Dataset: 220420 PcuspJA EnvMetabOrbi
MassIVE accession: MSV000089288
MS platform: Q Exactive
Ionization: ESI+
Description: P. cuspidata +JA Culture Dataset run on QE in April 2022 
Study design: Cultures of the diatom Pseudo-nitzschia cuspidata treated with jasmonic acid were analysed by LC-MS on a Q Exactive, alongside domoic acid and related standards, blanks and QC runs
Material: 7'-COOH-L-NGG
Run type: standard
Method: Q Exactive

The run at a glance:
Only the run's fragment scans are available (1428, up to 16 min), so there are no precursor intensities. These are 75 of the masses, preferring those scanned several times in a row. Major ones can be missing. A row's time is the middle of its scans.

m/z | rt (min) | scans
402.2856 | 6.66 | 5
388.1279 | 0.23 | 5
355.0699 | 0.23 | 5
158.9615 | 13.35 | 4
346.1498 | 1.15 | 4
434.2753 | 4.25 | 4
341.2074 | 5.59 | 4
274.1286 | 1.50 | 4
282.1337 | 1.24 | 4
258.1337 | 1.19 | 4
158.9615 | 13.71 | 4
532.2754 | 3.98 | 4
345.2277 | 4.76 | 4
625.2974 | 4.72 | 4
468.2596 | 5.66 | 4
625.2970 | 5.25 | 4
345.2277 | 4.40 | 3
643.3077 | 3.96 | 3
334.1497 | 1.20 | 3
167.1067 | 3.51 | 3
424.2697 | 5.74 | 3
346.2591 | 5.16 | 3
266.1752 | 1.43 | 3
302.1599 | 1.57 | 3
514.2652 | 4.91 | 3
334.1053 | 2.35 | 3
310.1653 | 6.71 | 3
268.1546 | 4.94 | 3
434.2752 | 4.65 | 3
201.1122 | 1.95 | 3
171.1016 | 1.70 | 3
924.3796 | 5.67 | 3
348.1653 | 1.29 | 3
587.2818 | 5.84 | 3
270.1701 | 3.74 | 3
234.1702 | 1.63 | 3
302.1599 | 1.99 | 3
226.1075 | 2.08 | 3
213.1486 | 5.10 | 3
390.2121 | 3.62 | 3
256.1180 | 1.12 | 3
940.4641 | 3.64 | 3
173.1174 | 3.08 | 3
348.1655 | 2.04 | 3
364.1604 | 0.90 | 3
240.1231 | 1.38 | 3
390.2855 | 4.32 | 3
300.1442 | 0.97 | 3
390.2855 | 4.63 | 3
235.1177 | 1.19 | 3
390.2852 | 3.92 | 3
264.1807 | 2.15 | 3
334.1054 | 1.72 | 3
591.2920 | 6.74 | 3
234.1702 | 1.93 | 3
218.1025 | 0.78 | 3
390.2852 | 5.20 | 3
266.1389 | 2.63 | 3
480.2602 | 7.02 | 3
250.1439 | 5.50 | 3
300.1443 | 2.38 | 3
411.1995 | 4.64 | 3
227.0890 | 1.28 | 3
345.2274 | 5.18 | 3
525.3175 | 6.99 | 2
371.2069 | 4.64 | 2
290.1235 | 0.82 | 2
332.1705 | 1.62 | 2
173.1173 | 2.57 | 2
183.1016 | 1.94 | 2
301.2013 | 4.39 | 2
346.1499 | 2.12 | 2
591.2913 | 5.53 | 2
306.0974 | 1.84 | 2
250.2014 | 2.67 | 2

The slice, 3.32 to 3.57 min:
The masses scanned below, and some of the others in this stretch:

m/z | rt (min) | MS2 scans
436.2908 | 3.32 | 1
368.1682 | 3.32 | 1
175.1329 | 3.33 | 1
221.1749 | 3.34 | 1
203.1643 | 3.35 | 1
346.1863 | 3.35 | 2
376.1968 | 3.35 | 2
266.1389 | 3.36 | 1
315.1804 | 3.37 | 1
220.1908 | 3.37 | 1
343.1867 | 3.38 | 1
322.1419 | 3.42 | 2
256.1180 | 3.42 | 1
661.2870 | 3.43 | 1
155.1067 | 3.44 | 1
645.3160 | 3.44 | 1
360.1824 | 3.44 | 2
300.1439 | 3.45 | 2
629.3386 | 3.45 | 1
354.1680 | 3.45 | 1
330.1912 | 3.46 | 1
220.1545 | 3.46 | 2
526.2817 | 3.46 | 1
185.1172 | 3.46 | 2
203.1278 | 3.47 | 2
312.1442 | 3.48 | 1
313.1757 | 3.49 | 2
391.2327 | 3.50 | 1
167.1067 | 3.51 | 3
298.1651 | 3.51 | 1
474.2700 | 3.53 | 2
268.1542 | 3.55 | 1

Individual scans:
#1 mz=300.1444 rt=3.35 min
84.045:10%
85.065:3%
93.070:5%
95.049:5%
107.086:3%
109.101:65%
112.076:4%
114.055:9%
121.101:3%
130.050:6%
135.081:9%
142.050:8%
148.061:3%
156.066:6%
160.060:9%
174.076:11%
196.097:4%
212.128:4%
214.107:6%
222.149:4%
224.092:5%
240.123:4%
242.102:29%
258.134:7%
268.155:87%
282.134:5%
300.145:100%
Composition C14H22NO6+; not identified further. Confidence 0.98.
Fragment ions:
- 300.145 C14H22NO6+ (precursor)
- 282.134 C14H20NO5+ loss of H2O
- 258.134 C12H20NO5+ loss of C2H2O
- 242.102 C11H16NO5+ loss of C3H6O
- 240.123 C12H18NO4+ loss of C2H4O2
- 224.092 C11H14NO4+ loss of C3H8O2
- 222.149 C13H20NO2+ loss of CH2O4
- 214.107 C10H16NO4+ loss of C4H6O2
- 212.128 C11H18NO3+ loss of C3H4O3
- 196.097 C10H14NO3+
- 174.076 C7H12NO4+
- 160.060 C6H10NO4+
- 156.066 C7H10NO3+
- 142.050 C6H8NO3+
- 135.081 C9H11O+
- 130.050 C5H8NO3+
- 114.055 C5H8NO2+
- 112.076 C6H10NO+
- 109.101 C8H13+
- 95.049 C6H7O+
- 93.070 C7H9+
- 84.045 C4H6NO+

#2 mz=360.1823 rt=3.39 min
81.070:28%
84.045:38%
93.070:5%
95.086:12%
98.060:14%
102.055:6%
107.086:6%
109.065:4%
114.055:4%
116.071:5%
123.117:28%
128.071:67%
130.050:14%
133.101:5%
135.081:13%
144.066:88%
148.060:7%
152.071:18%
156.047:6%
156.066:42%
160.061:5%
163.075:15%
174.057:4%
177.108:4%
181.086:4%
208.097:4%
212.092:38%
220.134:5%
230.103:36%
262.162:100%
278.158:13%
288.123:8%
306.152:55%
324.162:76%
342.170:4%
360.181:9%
Precursor loses 2 H2O to 324.162, 3 H2O to 306.152. Fragments with one fitting formula: 156.066 C7H10NO3+, 152.071 C8H10NO2+, 148.060 C5H10NO4+, 144.066 C6H10NO3+, 135.081 C9H11O+, 133.101 C10H13+, 130.050 C5H8NO3+, 128.071 C6H10NO2+, 123.117 C9H15+, 116.071 C5H10NO2+, 107.086 C8H11+, 102.055 C4H8NO2+, 98.060 C5H8NO+, 95.086 C7H11+, 93.070 C7H9+, 84.045 C4H6NO+, 81.070 C6H9+. Often a marker: 84.045 (glutamate or glutamine fragment); isomers are possible.

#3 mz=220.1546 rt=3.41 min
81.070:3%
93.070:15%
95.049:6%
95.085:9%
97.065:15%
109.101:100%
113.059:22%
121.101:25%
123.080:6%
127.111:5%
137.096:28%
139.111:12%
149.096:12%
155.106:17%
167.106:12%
C10H22NO4+; most likely C10H18O4 as [M+NH4]+. No structure assigned. Confidence 0.99.
Fragment ions:
- 167.106 C10H15O2+ loss of 2 H2O + NH3
- 155.106 C9H15O2+
- 149.096 C10H13O+
- 139.111 C9H15O+
- 127.111 C8H15O+ loss of C2H7NO3
- 123.080 C8H11O+
- 113.059 C6H9O2+
- 109.101 C8H13+
- 97.065 C6H9O+
- 95.085 C7H11+
- 95.049 C6H7O+
- 93.070 C7H9+

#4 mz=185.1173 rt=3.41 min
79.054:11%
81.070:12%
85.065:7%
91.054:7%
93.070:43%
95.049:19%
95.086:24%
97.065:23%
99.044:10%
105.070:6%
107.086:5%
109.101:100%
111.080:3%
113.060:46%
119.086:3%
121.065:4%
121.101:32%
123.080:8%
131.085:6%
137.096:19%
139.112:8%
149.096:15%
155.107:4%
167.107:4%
Comes out with scan 3, and the two masses fit one molecule, C10H18O4, as [M+NH4]+ there and [M+H-H2O]+ here. So this ion is probably C10H17O3+.
Fragment ions:
- 167.107 C10H15O2+ loss of H2O
- 149.096 C10H13O+ loss of 2 H2O
- 139.112 C9H15O+ loss of CH2O2
- 131.085 C10H11+ loss of 3 H2O
- 123.080 C8H11O+ loss of C2H6O2
- 113.060 C6H9O2+ loss of C4H8O
- 109.101 C8H13+ loss of C2H4O3
- 107.086 C8H11+ loss of C2H6O3
- 105.070 C8H9+
- 99.044 C5H7O2+ loss of C5H10O
- 97.065 C6H9O+ loss of C4H8O2
- 95.086 C7H11+ loss of C3H6O3
- 95.049 C6H7O+ loss of C4H10O2
- 93.070 C7H9+ loss of C3H8O3
- 91.054 C7H7+
- 85.065 C5H9O+
- 81.070 C6H9+
- 79.054 C6H7+

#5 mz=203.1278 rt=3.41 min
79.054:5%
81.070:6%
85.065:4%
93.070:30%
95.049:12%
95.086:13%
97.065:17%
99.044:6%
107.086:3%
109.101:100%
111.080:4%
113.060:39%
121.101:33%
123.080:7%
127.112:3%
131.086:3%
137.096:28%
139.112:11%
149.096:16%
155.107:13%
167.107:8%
Appears at about the same time as scan 3, and together they fit one molecule, C10H18O4, as [M+NH4]+ there and [M+H]+ here. The ion is then C10H19O4+.
Fragment ions:
- 167.107 C10H15O2+ loss of 2 H2O
- 155.107 C9H15O2+ loss of CH4O2
- 149.096 C10H13O+ loss of 3 H2O
- 139.112 C9H15O+ loss of CH2O2 + H2O
- 123.080 C8H11O+
- 113.060 C6H9O2+ loss of C4H10O2
- 109.101 C8H13+ loss of C2H6O4
- 99.044 C5H7O2+
- 97.065 C6H9O+
- 95.086 C7H11+
- 95.049 C6H7O+
- 93.070 C7H9+
- 81.070 C6H9+
- 79.054 C6H7+

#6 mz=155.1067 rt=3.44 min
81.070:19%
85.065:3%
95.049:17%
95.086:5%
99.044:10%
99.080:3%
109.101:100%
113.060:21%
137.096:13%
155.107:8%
Composition C9H15O2+; not identified further. Confidence 1.00.
Fragment ions:
- 155.107 C9H15O2+ (precursor)
- 113.060 C6H9O2+ loss of C3H6
- 109.101 C8H13+ loss of CH2O2
- 99.044 C5H7O2+ loss of C4H8
- 95.086 C7H11+ loss of C2H4O2
- 95.049 C6H7O+ loss of C3H8O
- 81.070 C6H9+ loss of C3H6O2

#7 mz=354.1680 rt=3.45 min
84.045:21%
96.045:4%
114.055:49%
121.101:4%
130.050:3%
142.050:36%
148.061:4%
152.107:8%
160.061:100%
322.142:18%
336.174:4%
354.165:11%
Precursor loses CH4O to 322.142. Ranked ion formulas (unconfirmed): C14H29NO7P+, score 0.68. Under C14H29NO7P+: fragments: 322.142 C13H25NO6P+, 160.061 C6H10NO4+, 152.107 C9H14NO+, 148.061 C5H10NO4+, 142.050 C6H8NO3+, 114.055 C5H8NO2+, 84.045 C4H6NO+.

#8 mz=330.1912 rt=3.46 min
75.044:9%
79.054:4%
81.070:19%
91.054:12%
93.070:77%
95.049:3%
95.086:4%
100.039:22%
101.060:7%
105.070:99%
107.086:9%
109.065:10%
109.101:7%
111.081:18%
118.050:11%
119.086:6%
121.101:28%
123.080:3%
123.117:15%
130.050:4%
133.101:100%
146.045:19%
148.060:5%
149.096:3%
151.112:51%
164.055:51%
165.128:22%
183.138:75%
Composition C16H28NO6+; not identified further. Confidence 0.98.
Fragment ions:
- 183.138 C11H19O2+
- 165.128 C11H17O+
- 164.055 C5H10NO5+
- 151.112 C10H15O+
- 148.060 C5H10NO4+
- 146.045 C5H8NO4+
- 133.101 C10H13+
- 123.117 C9H15+
- 119.086 C9H11+
- 118.050 C4H8NO3+
- 111.081 C7H11O+
- 109.101 C8H13+
- 109.065 C7H9O+
- 107.086 C8H11+
- 105.070 C8H9+
- 101.060 C5H9O2+
- 100.039 C4H6NO2+
- 93.070 C7H9+
- 91.054 C7H7+
- 81.070 C6H9+
- 79.054 C6H7+
- 75.044 C3H7O2+

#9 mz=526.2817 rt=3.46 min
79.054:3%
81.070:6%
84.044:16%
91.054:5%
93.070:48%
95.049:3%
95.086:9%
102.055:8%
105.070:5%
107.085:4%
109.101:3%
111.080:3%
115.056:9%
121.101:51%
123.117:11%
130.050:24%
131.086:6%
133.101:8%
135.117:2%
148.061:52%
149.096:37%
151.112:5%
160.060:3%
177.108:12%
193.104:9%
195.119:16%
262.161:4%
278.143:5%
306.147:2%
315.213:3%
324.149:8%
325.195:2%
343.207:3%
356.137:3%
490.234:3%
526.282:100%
Fragments with one fitting formula: 151.112 C10H15O+, 149.096 C10H13O+, 148.061 C5H10NO4+, 133.101 C10H13+, 131.086 C10H11+, 130.050 C5H8NO3+, 123.117 C9H15+, 111.080 C7H11O+, 109.101 C8H13+, 107.085 C8H11+, 105.070 C8H9+, 102.055 C4H8NO2+, 95.086 C7H11+, 95.049 C6H7O+, 93.070 C7H9+, 91.054 C7H7+, 84.044 C4H6NO+, 81.070 C6H9+, 79.054 C6H7+. Often a marker: 84.044 (glutamate or glutamine fragment); isomers are possible.

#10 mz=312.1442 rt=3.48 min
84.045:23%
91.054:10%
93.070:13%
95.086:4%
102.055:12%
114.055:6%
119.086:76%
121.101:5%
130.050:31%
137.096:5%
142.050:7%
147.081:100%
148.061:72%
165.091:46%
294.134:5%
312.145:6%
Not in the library, but it fragments like a known compound (CC(=CCNC(CCC(=O)O)C(=O)O)CCC=C(C)C(=O)O) offset by -2.0157 = -H2. Likely C15H21NO6, observed as [M+H]+. The scaffold is a hypothesis.
Fragment ions:
- 312.145 C15H22NO6+ (precursor)
- 165.091 C10H13O2+
- 148.061 C5H10NO4+
- 147.081 C10H11O+
- 130.050 C5H8NO3+
- 119.086 C9H11+
- 102.055 C4H8NO2+
- 95.086 C7H11+
- 93.070 C7H9+
- 91.054 C7H7+
- 84.045 C4H6NO+

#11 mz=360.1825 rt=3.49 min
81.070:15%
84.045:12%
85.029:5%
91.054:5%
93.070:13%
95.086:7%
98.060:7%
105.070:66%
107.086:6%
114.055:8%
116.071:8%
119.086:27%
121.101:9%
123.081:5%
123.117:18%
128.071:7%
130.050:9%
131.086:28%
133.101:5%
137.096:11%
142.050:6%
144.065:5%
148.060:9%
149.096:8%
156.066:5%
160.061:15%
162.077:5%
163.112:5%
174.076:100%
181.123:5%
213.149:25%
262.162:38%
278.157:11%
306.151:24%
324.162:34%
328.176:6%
Precursor loses 2 H2O to 324.162, 3 H2O to 306.151. Fragments with one fitting formula: 174.076 C7H12NO4+, 163.112 C11H15O+, 160.061 C6H10NO4+, 156.066 C7H10NO3+, 149.096 C10H13O+, 148.060 C5H10NO4+, 144.065 C6H10NO3+, 142.050 C6H8NO3+, 133.101 C10H13+, 131.086 C10H11+, 130.050 C5H8NO3+, 128.071 C6H10NO2+, 123.117 C9H15+, 119.086 C9H11+, 116.071 C5H10NO2+, 114.055 C5H8NO2+, 107.086 C8H11+, 105.070 C8H9+, 98.060 C5H8NO+, 95.086 C7H11+, 93.070 C7H9+, 91.054 C7H7+, 85.029 C4H5O2+, 84.045 C4H6NO+, 81.070 C6H9+.

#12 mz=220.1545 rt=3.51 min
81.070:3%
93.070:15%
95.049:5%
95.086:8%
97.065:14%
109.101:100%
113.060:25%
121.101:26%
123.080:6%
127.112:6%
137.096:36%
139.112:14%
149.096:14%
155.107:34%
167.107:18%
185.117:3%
C10H22NO4+; most likely C10H18O4 as [M+NH4]+. No structure assigned. Confidence 0.99.
Fragment ions:
- 167.107 C10H15O2+ loss of 2 H2O + NH3
- 155.107 C9H15O2+
- 149.096 C10H13O+
- 139.112 C9H15O+
- 127.112 C8H15O+ loss of C2H7NO3
- 123.080 C8H11O+
- 113.060 C6H9O2+
- 109.101 C8H13+
- 97.065 C6H9O+
- 95.086 C7H11+
- 95.049 C6H7O+
- 93.070 C7H9+

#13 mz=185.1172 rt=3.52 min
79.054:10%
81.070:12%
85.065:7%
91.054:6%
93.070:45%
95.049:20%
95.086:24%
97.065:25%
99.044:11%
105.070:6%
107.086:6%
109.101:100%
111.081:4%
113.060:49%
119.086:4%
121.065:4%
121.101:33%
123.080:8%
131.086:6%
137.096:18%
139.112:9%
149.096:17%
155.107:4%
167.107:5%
Comes out with scan 3, and the two masses fit one molecule, C10H18O4, as [M+NH4]+ there and [M+H-H2O]+ here. So this ion is probably C10H17O3+.
Fragment ions:
- 167.107 C10H15O2+ loss of H2O
- 155.107 C9H15O2+ loss of CH2O
- 149.096 C10H13O+ loss of 2 H2O
- 139.112 C9H15O+ loss of CH2O2
- 131.086 C10H11+ loss of 3 H2O
- 123.080 C8H11O+ loss of C2H6O2
- 113.060 C6H9O2+ loss of C4H8O
- 111.081 C7H11O+ loss of C3H6O2
- 109.101 C8H13+ loss of C2H4O3
- 107.086 C8H11+ loss of C2H6O3
- 105.070 C8H9+
- 99.044 C5H7O2+ loss of C5H10O
- 97.065 C6H9O+ loss of C4H8O2
- 95.086 C7H11+ loss of C3H6O3
- 95.049 C6H7O+ loss of C4H10O2
- 93.070 C7H9+ loss of C3H8O3
- 91.054 C7H7+
- 85.065 C5H9O+
- 81.070 C6H9+
- 79.054 C6H7+

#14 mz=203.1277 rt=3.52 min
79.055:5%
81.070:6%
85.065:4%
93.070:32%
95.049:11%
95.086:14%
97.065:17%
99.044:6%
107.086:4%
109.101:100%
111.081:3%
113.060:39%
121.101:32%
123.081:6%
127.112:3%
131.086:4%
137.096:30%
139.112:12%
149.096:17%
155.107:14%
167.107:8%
Appears at about the same time as scan 3, and together they fit one molecule, C10H18O4, as [M+NH4]+ there and [M+H]+ here. That would make the ion C10H19O4+.
Fragment ions:
- 167.107 C10H15O2+ loss of 2 H2O
- 155.107 C9H15O2+ loss of CH4O2
- 149.096 C10H13O+ loss of 3 H2O
- 139.112 C9H15O+ loss of CH2O2 + H2O
- 123.081 C8H11O+
- 113.060 C6H9O2+ loss of C4H10O2
- 109.101 C8H13+ loss of C2H6O4
- 99.044 C5H7O2+
- 97.065 C6H9O+
- 95.086 C7H11+
- 95.049 C6H7O+
- 93.070 C7H9+
- 85.065 C5H9O+
- 81.070 C6H9+
- 79.055 C6H7+

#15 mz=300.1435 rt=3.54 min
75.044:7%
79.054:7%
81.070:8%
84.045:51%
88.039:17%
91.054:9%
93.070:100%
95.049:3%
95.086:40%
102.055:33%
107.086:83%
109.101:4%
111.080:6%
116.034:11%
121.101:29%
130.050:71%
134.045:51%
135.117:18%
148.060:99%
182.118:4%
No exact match. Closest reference: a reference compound, CC(=CCNC(CCC(=O)O)C(=O)O)CCC=C(C)C(=O)O ([M+H]+ 314.1598), shifted by -14.0157 (-CH2). So [M+H]+ of C14H21NO6. Probably one CH2 fewer (demethylated form or lower homolog); the site is not known. The formula is firmer than the structure.
Fragment ions:
- 148.060 C5H10NO4+
- 134.045 C4H8NO4+
- 130.050 C5H8NO3+
- 116.034 C4H6NO3+
- 111.080 C7H11O+
- 109.101 C8H13+
- 107.086 C8H11+
- 102.055 C4H8NO2+
- 95.086 C7H11+
- 95.049 C6H7O+
- 93.070 C7H9+
- 91.054 C7H7+
- 88.039 C3H6NO2+
- 84.045 C4H6NO+
- 81.070 C6H9+
- 79.054 C6H7+
- 75.044 C3H7O2+

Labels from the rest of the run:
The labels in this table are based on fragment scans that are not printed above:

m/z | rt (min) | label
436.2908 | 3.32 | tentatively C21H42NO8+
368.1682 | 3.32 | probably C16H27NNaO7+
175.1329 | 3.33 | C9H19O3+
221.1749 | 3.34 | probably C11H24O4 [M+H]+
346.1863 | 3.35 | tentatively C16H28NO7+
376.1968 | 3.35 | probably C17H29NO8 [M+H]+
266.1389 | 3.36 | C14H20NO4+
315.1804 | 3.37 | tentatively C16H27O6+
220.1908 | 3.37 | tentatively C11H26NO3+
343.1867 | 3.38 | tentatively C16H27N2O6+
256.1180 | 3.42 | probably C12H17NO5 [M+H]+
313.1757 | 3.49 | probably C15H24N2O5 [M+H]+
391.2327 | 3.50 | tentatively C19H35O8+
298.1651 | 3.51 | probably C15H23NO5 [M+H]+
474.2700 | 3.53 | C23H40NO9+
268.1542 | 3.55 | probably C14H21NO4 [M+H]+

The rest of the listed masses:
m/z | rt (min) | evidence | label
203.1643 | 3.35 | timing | probably [M+H-H2O]+ of the molecule that gives 221.1749 (C11H24O4)
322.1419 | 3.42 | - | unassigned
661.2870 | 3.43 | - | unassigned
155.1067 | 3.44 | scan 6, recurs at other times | C9H15O2+ (perhaps background, or a peak's tail)
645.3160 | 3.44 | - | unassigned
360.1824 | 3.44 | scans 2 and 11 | unassigned
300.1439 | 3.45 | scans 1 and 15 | probably C14H21NO6 [M+H]+
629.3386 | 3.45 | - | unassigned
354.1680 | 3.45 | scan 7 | unassigned
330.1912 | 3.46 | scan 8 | C16H28NO6+
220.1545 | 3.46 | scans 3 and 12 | probably C10H18O4 [M+NH4]+
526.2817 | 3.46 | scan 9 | unassigned
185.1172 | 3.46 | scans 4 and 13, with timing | probably [M+H-H2O]+ of the molecule that gives 220.1545 (C10H18O4)
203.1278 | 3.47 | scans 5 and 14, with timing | probably [M+H]+ of the molecule that gives 220.1545 (C10H18O4)
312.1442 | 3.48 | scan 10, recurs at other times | probably C15H21NO6 [M+H]+ (perhaps background, or a peak's tail)
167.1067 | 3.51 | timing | probably [M+H-2H2O]+ of the molecule that gives 220.1545 (C10H18O4)

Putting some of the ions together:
- At 3.34 min, 2 masses probably come from one molecule, C11H24O4: 221.1749 [M+H]+ and 203.1643 [M+H-H2O]+.
- At 3.46 min, 4 masses probably come from one molecule, C10H18O4: 220.1545 [M+NH4]+, 203.1278 [M+H]+, 185.1172 [M+H-H2O]+ and 167.1067 [M+H-2H2O]+.